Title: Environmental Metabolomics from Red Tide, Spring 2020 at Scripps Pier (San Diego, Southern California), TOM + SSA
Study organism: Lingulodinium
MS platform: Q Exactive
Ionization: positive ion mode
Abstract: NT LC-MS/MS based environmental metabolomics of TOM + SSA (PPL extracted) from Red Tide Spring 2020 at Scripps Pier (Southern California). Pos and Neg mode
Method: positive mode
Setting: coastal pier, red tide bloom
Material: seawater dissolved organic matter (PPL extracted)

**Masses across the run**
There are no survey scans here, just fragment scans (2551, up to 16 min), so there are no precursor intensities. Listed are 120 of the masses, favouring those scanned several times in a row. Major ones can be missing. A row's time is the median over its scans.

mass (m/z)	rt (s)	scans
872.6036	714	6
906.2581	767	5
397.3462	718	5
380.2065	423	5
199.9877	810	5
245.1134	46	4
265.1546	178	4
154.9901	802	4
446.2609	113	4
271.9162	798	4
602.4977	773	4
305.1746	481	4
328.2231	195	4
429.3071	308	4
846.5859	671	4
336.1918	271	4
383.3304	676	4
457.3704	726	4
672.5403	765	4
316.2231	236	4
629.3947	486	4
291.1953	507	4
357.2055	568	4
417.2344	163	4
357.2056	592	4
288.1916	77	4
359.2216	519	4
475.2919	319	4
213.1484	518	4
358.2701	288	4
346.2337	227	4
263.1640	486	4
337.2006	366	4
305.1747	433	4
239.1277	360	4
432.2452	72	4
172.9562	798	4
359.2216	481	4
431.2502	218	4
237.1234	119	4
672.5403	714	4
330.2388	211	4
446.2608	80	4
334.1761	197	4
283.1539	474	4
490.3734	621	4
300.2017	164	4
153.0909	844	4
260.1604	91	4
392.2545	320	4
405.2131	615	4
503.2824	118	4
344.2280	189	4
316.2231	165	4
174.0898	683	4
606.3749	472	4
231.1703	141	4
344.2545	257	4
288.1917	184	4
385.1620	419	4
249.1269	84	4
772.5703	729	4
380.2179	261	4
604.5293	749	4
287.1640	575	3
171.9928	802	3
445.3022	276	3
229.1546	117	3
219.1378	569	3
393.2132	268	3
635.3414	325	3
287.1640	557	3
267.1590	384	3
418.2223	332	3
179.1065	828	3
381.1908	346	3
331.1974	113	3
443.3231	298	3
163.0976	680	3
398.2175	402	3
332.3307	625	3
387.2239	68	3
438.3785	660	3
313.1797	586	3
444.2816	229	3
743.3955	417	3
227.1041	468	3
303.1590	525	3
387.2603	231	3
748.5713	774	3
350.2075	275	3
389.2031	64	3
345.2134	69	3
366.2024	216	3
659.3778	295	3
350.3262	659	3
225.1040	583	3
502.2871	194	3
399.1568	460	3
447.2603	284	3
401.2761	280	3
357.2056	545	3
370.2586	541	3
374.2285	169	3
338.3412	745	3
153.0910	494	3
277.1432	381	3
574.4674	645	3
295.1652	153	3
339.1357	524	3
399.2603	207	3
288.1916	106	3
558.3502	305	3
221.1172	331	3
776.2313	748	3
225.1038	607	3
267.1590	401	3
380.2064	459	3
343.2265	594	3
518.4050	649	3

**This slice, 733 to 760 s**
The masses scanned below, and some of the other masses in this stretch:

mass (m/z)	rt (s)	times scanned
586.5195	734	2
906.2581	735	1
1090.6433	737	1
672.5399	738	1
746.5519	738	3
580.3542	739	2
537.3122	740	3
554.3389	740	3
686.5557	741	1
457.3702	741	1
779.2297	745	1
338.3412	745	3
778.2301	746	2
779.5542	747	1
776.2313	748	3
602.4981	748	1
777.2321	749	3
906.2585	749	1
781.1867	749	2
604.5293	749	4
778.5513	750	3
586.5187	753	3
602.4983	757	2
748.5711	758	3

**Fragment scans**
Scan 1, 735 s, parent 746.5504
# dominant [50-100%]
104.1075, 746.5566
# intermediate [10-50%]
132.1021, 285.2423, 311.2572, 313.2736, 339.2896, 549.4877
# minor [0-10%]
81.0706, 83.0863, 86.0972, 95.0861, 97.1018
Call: Small ions: 132.1021 C6H14NO2+, 104.1075 C5H14NO+, 95.0861 C7H11+, 81.0706 C6H9+. No formula scored well. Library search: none.

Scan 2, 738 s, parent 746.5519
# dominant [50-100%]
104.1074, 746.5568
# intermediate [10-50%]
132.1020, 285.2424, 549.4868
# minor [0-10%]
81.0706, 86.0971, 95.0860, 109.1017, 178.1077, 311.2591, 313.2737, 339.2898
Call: Small ions: 132.1020 C6H14NO2+, 104.1074 C5H14NO+. No formula scored well. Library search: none.

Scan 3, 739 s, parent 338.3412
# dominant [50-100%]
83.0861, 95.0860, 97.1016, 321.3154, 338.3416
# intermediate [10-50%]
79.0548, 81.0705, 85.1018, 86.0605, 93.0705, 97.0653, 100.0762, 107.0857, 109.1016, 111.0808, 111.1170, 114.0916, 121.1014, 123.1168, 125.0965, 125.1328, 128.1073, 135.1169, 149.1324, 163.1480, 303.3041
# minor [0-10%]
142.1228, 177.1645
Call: Ion C22H44NO+, likely [M+H]+ of C22H43NO; structure open. Estimated probability 0.98. Class: Fatty Acyls.
Assigned peaks: 79.0548 C6H7+; 81.0705 C6H9+; 83.0861 C6H11+; 85.1018 C6H13+; 86.0605 C4H8NO+; 93.0705 C7H9+; 95.0860 C7H11+; 97.0653 C6H9O+; 97.1016 C7H13+; 100.0762 C5H10NO+; 107.0857 C8H11+; 109.1016 C8H13+; 111.0808 C7H11O+; 111.1170 C8H15+; 114.0916 C6H12NO+; 121.1014 C9H13+; 123.1168 C9H15+; 125.0965 C8H13O+; 125.1328 C9H17+; 128.1073 C7H14NO+; 135.1169 C10H15+; 142.1228 C8H16NO+; 149.1324 C11H17+; 163.1480 C12H19+; 177.1645 C13H21+; 303.3041 C22H39+ (H2O + NH3 lost); 321.3154 C22H41O+ (NH3 lost); 338.3416 precursor

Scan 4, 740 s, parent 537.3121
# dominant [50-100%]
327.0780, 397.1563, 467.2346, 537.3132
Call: Ion C33H46O4P+, likely [M+H]+ of C33H45O4P; structure open. Estimated probability 0.79.
Possible structures for C33H45O4P [M+H]+ (probability): tris[4-(2-methylbutan-2-yl)phenyl] phosphate, CCC(C)(C)c1ccc(OP(=O)(Oc2ccc(C(C)(C)CC)cc2)Oc2ccc(C(C)(C)CC)cc2)cc1 (0.49); tris[2-(2-methylbutan-2-yl)phenyl] phosphate, CCC(C)(C)c1ccccc1OP(=O)(Oc1ccccc1C(C)(C)CC)Oc1ccccc1C(C)(C)CC (0.03); tris(4-pentan-3-ylphenyl) phosphate, CCC(CC)c1ccc(OP(=O)(Oc2ccc(C(CC)CC)cc2)Oc2ccc(C(CC)CC)cc2)cc1 (0.03); other (0.45)
Assigned peaks: 327.0780 C18H16O4P+; 397.1563 C23H26O4P+; 467.2346 C28H36O4P+ (C5H10 lost); 537.3132 precursor

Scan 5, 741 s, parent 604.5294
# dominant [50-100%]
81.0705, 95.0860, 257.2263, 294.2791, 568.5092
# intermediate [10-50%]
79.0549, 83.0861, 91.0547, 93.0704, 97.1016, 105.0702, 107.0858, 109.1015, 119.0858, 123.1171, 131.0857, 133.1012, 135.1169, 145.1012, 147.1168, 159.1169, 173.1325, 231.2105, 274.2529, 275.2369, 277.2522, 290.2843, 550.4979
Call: Tentatively the lipid Cer 38:4;O3 (C38H69NO4, [M+H]+). Estimated probability 0.66.
Assigned peaks: 79.0549 C6H7+; 81.0705 C6H9+; 83.0861 C6H11+; 91.0547 C7H7+; 93.0704 C7H9+; 95.0860 C7H11+; 97.1016 C7H13+; 105.0702 C8H9+; 107.0858 C8H11+; 109.1015 C8H13+; 119.0858 C9H11+; 123.1171 C9H15+; 131.0857 C10H11+; 133.1012 C10H13+; 135.1169 C10H15+; 145.1012 C11H13+; 147.1168 C11H15+; 159.1169 C12H15+; 173.1325 C13H17+; 231.2105 C17H27+; 257.2263 C19H29+; 274.2529 C19H32N+; 275.2369 C19H31O+; 277.2522 C19H33O+; 290.2843 C20H36N+; 294.2791 C19H36NO+; 550.4979 C38H64NO+ (3 H2O lost); 568.5092 C38H66NO2+ (2 H2O lost)

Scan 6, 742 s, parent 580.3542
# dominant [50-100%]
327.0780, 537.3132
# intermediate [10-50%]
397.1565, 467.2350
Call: Candidate ion formulas, none certain: C35H51NO4P+ 0.24. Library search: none.

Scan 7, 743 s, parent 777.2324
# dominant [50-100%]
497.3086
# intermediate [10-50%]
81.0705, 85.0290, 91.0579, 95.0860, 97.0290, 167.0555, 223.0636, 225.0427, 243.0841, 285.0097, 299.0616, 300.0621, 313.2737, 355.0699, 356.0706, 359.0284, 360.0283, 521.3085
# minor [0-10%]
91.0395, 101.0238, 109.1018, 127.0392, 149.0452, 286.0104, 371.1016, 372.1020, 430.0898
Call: Reads as siloxane background ion. A better scan would help confirm this. Estimated probability 0.93.

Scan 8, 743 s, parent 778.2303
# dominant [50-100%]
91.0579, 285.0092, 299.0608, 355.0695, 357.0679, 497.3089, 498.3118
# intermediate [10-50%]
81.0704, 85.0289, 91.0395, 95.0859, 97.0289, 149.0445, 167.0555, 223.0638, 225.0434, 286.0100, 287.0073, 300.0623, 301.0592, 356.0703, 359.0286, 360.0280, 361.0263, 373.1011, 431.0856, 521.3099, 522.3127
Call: Small ions: 97.0289 C5H5O2+, 95.0859 C7H11+, 91.0395 C3H7O3+, 85.0289 C4H5O2+, 81.0704 C6H9+. No formula scored well. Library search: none.

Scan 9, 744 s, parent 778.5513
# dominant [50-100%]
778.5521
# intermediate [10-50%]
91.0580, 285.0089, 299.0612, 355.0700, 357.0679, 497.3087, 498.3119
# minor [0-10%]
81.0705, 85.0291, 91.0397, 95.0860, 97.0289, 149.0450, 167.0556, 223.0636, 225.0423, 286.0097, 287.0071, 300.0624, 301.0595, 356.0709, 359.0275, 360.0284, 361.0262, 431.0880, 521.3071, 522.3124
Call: Small ions: 149.0450 C5H9O5+, 97.0289 C5H5O2+, 95.0860 C7H11+, 91.0397 C3H7O3+, 85.0291 C4H5O2+, 81.0705 C6H9+. No formula scored well. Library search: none.

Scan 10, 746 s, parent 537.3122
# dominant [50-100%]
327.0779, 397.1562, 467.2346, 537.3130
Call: Ion C33H46O4P+, likely [M+H]+ of C33H45O4P; structure open. Estimated probability 0.79.
Possible structures for C33H45O4P [M+H]+ (probability): tris[4-(2-methylbutan-2-yl)phenyl] phosphate, CCC(C)(C)c1ccc(OP(=O)(Oc2ccc(C(C)(C)CC)cc2)Oc2ccc(C(C)(C)CC)cc2)cc1 (0.49); tris[2-(2-methylbutan-2-yl)phenyl] phosphate, CCC(C)(C)c1ccccc1OP(=O)(Oc1ccccc1C(C)(C)CC)Oc1ccccc1C(C)(C)CC (0.03); tris(4-pentan-3-ylphenyl) phosphate, CCC(CC)c1ccc(OP(=O)(Oc2ccc(C(CC)CC)cc2)Oc2ccc(C(CC)CC)cc2)cc1 (0.03); other (0.45)
Assigned peaks: 327.0779 C18H16O4P+; 397.1562 C23H26O4P+; 467.2346 C28H36O4P+ (C5H10 lost); 537.3130 precursor

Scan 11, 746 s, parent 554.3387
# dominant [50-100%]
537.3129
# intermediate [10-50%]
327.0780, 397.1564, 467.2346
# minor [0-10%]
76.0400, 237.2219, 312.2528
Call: Appears at about the same time as scan 4, and the two masses fit one molecule, C33H45O4P, as [M+H]+ there and [M+NH4]+ here. The ion is then C33H49NO4P+.
Possible structures for C33H45O4P [M+NH4]+ (probability): tris[4-(2-methylbutan-2-yl)phenyl] phosphate, CCC(C)(C)c1ccc(OP(=O)(Oc2ccc(C(C)(C)CC)cc2)Oc2ccc(C(C)(C)CC)cc2)cc1 (0.46); tris(4-pentylphenyl) phosphate, CCCCCc1ccc(OP(=O)(Oc2ccc(CCCCC)cc2)Oc2ccc(CCCCC)cc2)cc1 (0.05); other (0.49)
Assigned peaks: 327.0780 C18H16O4P+; 397.1564 C23H26O4P+; 467.2346 C28H36O4P+ (C5H13N lost); 537.3129 C33H46O4P+ (NH3 lost)

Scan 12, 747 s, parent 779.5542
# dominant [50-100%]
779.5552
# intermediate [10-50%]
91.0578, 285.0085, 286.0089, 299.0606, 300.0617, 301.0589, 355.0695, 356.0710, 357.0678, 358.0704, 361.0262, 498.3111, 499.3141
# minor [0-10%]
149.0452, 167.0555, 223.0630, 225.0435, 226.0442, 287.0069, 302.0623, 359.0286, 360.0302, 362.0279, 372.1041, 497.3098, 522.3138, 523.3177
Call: No formula scored well. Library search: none.

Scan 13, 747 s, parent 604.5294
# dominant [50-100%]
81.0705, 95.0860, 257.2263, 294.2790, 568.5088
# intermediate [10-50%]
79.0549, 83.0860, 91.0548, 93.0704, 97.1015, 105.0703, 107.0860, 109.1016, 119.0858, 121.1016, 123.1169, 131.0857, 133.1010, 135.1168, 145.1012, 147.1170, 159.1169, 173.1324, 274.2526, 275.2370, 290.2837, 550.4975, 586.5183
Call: Tentatively the lipid Cer 38:4;O3 (C38H69NO4, [M+H]+). Estimated probability 0.66.
Assigned peaks: 79.0549 C6H7+; 81.0705 C6H9+; 83.0860 C6H11+; 91.0548 C7H7+; 93.0704 C7H9+; 95.0860 C7H11+; 97.1015 C7H13+; 105.0703 C8H9+; 107.0860 C8H11+; 109.1016 C8H13+; 119.0858 C9H11+; 121.1016 C9H13+; 123.1169 C9H15+; 131.0857 C10H11+; 133.1010 C10H13+; 135.1168 C10H15+; 145.1012 C11H13+; 147.1170 C11H15+; 159.1169 C12H15+; 173.1324 C13H17+; 257.2263 C19H29+; 274.2526 C19H32N+; 275.2370 C19H31O+; 290.2837 C20H36N+; 294.2790 C19H36NO+; 550.4975 C38H64NO+ (3 H2O lost); 568.5088 C38H66NO2+ (2 H2O lost); 586.5183 C38H68NO3+ (H2O lost)

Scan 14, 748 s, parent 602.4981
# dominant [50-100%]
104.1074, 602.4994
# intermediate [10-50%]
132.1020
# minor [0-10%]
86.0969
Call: Best ion formula, uncertain: C34H68NO7+. Estimated probability 0.67.
Possible structures for C34H67NO7 [M+H]+ (probability): CCCCCCCCCCCCCCCCCCCCCCCC(=O)OCC(O)COC(OCC[N+](C)(C)C)C(=O)[O-] (0.45); other (0.55)
Assigned peaks: 104.1074 C5H14NO+; 132.1020 C6H14NO2+; 602.4994 precursor

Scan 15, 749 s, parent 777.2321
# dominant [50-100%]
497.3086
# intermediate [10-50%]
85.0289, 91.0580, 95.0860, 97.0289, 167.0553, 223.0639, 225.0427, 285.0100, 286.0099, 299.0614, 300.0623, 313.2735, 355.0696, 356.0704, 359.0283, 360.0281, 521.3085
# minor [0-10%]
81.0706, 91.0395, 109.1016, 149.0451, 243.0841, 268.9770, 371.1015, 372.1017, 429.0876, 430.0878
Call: Reads as siloxane background ion. A better scan would help confirm this. Estimated probability 0.93.

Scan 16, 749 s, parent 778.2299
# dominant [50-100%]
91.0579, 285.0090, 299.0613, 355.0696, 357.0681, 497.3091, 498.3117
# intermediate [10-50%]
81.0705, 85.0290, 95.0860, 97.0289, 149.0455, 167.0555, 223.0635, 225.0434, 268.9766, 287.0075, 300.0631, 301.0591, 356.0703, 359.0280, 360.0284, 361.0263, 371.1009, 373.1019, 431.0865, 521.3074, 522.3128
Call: Reads as siloxane background ion. A better scan would help confirm this. Estimated probability 0.93.

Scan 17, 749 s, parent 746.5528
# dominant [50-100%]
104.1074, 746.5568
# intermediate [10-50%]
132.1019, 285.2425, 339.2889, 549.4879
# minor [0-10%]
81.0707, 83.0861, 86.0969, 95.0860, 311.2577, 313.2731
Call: Small ions: 132.1019 C6H14NO2+, 104.1074 C5H14NO+, 95.0860 C7H11+, 86.0969 C5H12N+. No formula scored well. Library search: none.

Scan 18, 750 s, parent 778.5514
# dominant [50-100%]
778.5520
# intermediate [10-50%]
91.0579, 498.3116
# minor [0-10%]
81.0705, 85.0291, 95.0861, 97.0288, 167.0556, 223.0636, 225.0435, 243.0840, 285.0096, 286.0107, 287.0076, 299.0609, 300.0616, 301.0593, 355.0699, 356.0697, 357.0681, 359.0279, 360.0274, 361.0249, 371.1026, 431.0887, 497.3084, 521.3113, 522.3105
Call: Small ions: 97.0288 C5H5O2+, 95.0861 C7H11+, 85.0291 C4H5O2+, 81.0705 C6H9+. No formula scored well. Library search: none.

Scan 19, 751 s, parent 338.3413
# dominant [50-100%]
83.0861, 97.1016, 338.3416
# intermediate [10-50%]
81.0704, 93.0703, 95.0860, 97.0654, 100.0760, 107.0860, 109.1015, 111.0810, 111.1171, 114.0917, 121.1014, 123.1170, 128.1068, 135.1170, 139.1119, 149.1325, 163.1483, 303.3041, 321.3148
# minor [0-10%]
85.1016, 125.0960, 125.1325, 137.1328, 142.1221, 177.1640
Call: Ion C22H44NO+, likely [M+H]+ of C22H43NO; structure open. Estimated probability 0.98.
Assigned peaks: 81.0704 C6H9+; 83.0861 C6H11+; 85.1016 C6H13+; 93.0703 C7H9+; 95.0860 C7H11+; 97.0654 C6H9O+; 97.1016 C7H13+; 100.0760 C5H10NO+; 107.0860 C8H11+; 109.1015 C8H13+; 111.0810 C7H11O+; 111.1171 C8H15+; 114.0917 C6H12NO+; 121.1014 C9H13+; 123.1170 C9H15+; 125.0960 C8H13O+; 125.1325 C9H17+; 128.1068 C7H14NO+; 135.1170 C10H15+; 137.1328 C10H17+; 139.1119 C9H15O+; 142.1221 C8H16NO+; 149.1325 C11H17+; 163.1483 C12H19+; 177.1640 C13H21+; 303.3041 C22H39+ (H2O + NH3 lost); 321.3148 C22H41O+ (NH3 lost); 338.3416 precursor

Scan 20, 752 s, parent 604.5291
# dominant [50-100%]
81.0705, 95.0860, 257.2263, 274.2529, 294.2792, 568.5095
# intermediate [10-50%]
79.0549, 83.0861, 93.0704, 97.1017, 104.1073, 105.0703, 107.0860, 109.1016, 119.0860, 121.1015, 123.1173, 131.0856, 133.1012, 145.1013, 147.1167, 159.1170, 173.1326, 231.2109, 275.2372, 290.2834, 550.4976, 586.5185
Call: Tentatively the lipid Cer 38:4;O3 (C38H69NO4, [M+H]+). Estimated probability 0.66.
Assigned peaks: 79.0549 C6H7+; 81.0705 C6H9+; 83.0861 C6H11+; 93.0704 C7H9+; 95.0860 C7H11+; 97.1017 C7H13+; 104.1073 C5H14NO+; 105.0703 C8H9+; 107.0860 C8H11+; 109.1016 C8H13+; 119.0860 C9H11+; 121.1015 C9H13+; 123.1173 C9H15+; 131.0856 C10H11+; 133.1012 C10H13+; 145.1013 C11H13+; 147.1167 C11H15+; 159.1170 C12H15+; 173.1326 C13H17+; 231.2109 C17H27+; 257.2263 C19H29+; 274.2529 C19H32N+; 275.2372 C19H31O+; 294.2792 C19H36NO+; 550.4976 C38H64NO+ (3 H2O lost); 568.5095 C38H66NO2+ (2 H2O lost); 586.5185 C38H68NO3+ (H2O lost)

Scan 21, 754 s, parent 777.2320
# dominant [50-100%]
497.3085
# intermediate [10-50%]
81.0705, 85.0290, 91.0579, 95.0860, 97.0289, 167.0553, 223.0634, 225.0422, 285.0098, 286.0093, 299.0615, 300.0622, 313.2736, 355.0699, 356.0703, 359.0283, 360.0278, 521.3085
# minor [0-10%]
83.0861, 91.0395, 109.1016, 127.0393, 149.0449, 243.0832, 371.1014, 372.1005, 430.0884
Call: Reads as siloxane background ion. A better scan would help confirm this. Estimated probability 0.93.

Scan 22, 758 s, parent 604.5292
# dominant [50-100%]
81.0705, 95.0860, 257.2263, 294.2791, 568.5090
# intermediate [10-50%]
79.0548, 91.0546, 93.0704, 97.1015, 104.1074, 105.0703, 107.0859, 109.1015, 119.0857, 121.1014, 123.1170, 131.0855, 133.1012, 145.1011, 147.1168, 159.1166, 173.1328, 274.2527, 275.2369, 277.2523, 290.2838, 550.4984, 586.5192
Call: Tentatively the lipid Cer 38:4;O3 (C38H69NO4, [M+H]+). Estimated probability 0.66.
Assigned peaks: 79.0548 C6H7+; 81.0705 C6H9+; 91.0546 C7H7+; 93.0704 C7H9+; 95.0860 C7H11+; 97.1015 C7H13+; 104.1074 C5H14NO+; 105.0703 C8H9+; 107.0859 C8H11+; 109.1015 C8H13+; 119.0857 C9H11+; 121.1014 C9H13+; 123.1170 C9H15+; 131.0855 C10H11+; 133.1012 C10H13+; 145.1011 C11H13+; 147.1168 C11H15+; 159.1166 C12H15+; 173.1328 C13H17+; 257.2263 C19H29+; 274.2527 C19H32N+; 275.2369 C19H31O+; 277.2523 C19H33O+; 290.2838 C20H36N+; 294.2791 C19H36NO+; 550.4984 C38H64NO+ (3 H2O lost); 568.5090 C38H66NO2+ (2 H2O lost); 586.5192 C38H68NO3+ (H2O lost)

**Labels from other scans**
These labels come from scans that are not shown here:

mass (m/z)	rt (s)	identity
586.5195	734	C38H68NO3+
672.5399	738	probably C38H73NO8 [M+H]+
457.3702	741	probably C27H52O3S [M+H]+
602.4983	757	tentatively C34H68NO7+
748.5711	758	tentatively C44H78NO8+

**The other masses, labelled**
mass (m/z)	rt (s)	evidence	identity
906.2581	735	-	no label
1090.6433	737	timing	probably [2M+NH4]+ of the molecule that gives 537.3122 (C33H45O4P)
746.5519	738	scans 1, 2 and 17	no label
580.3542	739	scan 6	no label
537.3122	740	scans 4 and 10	probably C33H45O4P [M+H]+
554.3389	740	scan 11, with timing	probably [M+NH4]+ of the molecule that gives 537.3122 (C33H45O4P)
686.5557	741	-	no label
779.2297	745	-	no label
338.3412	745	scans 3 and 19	probably C22H43NO [M+H]+
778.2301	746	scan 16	probably a siloxane background ion
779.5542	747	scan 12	no label
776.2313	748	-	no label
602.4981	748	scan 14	tentatively C34H68NO7+
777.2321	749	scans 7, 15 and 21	probably a siloxane background ion
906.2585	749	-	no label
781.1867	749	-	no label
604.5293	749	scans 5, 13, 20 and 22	tentatively Cer 38:4;O3, C38H69NO4 [M+H]+
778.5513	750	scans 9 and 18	no label
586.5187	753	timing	probably [M+H-H2O]+ of the molecule that gives 604.5293 (tentatively Cer 38:4;O3)

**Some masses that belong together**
- At 740 s, 3 masses probably come from one molecule, C33H45O4P: 537.3122 [M+H]+, 554.3389 [M+NH4]+ and 1090.6433 [2M+NH4]+.
- At 749 s, 2 masses probably come from one molecule, tentatively Cer 38:4;O3 (C38H69NO4): 604.5293 [M+H]+ and 586.5187 [M+H-H2O]+.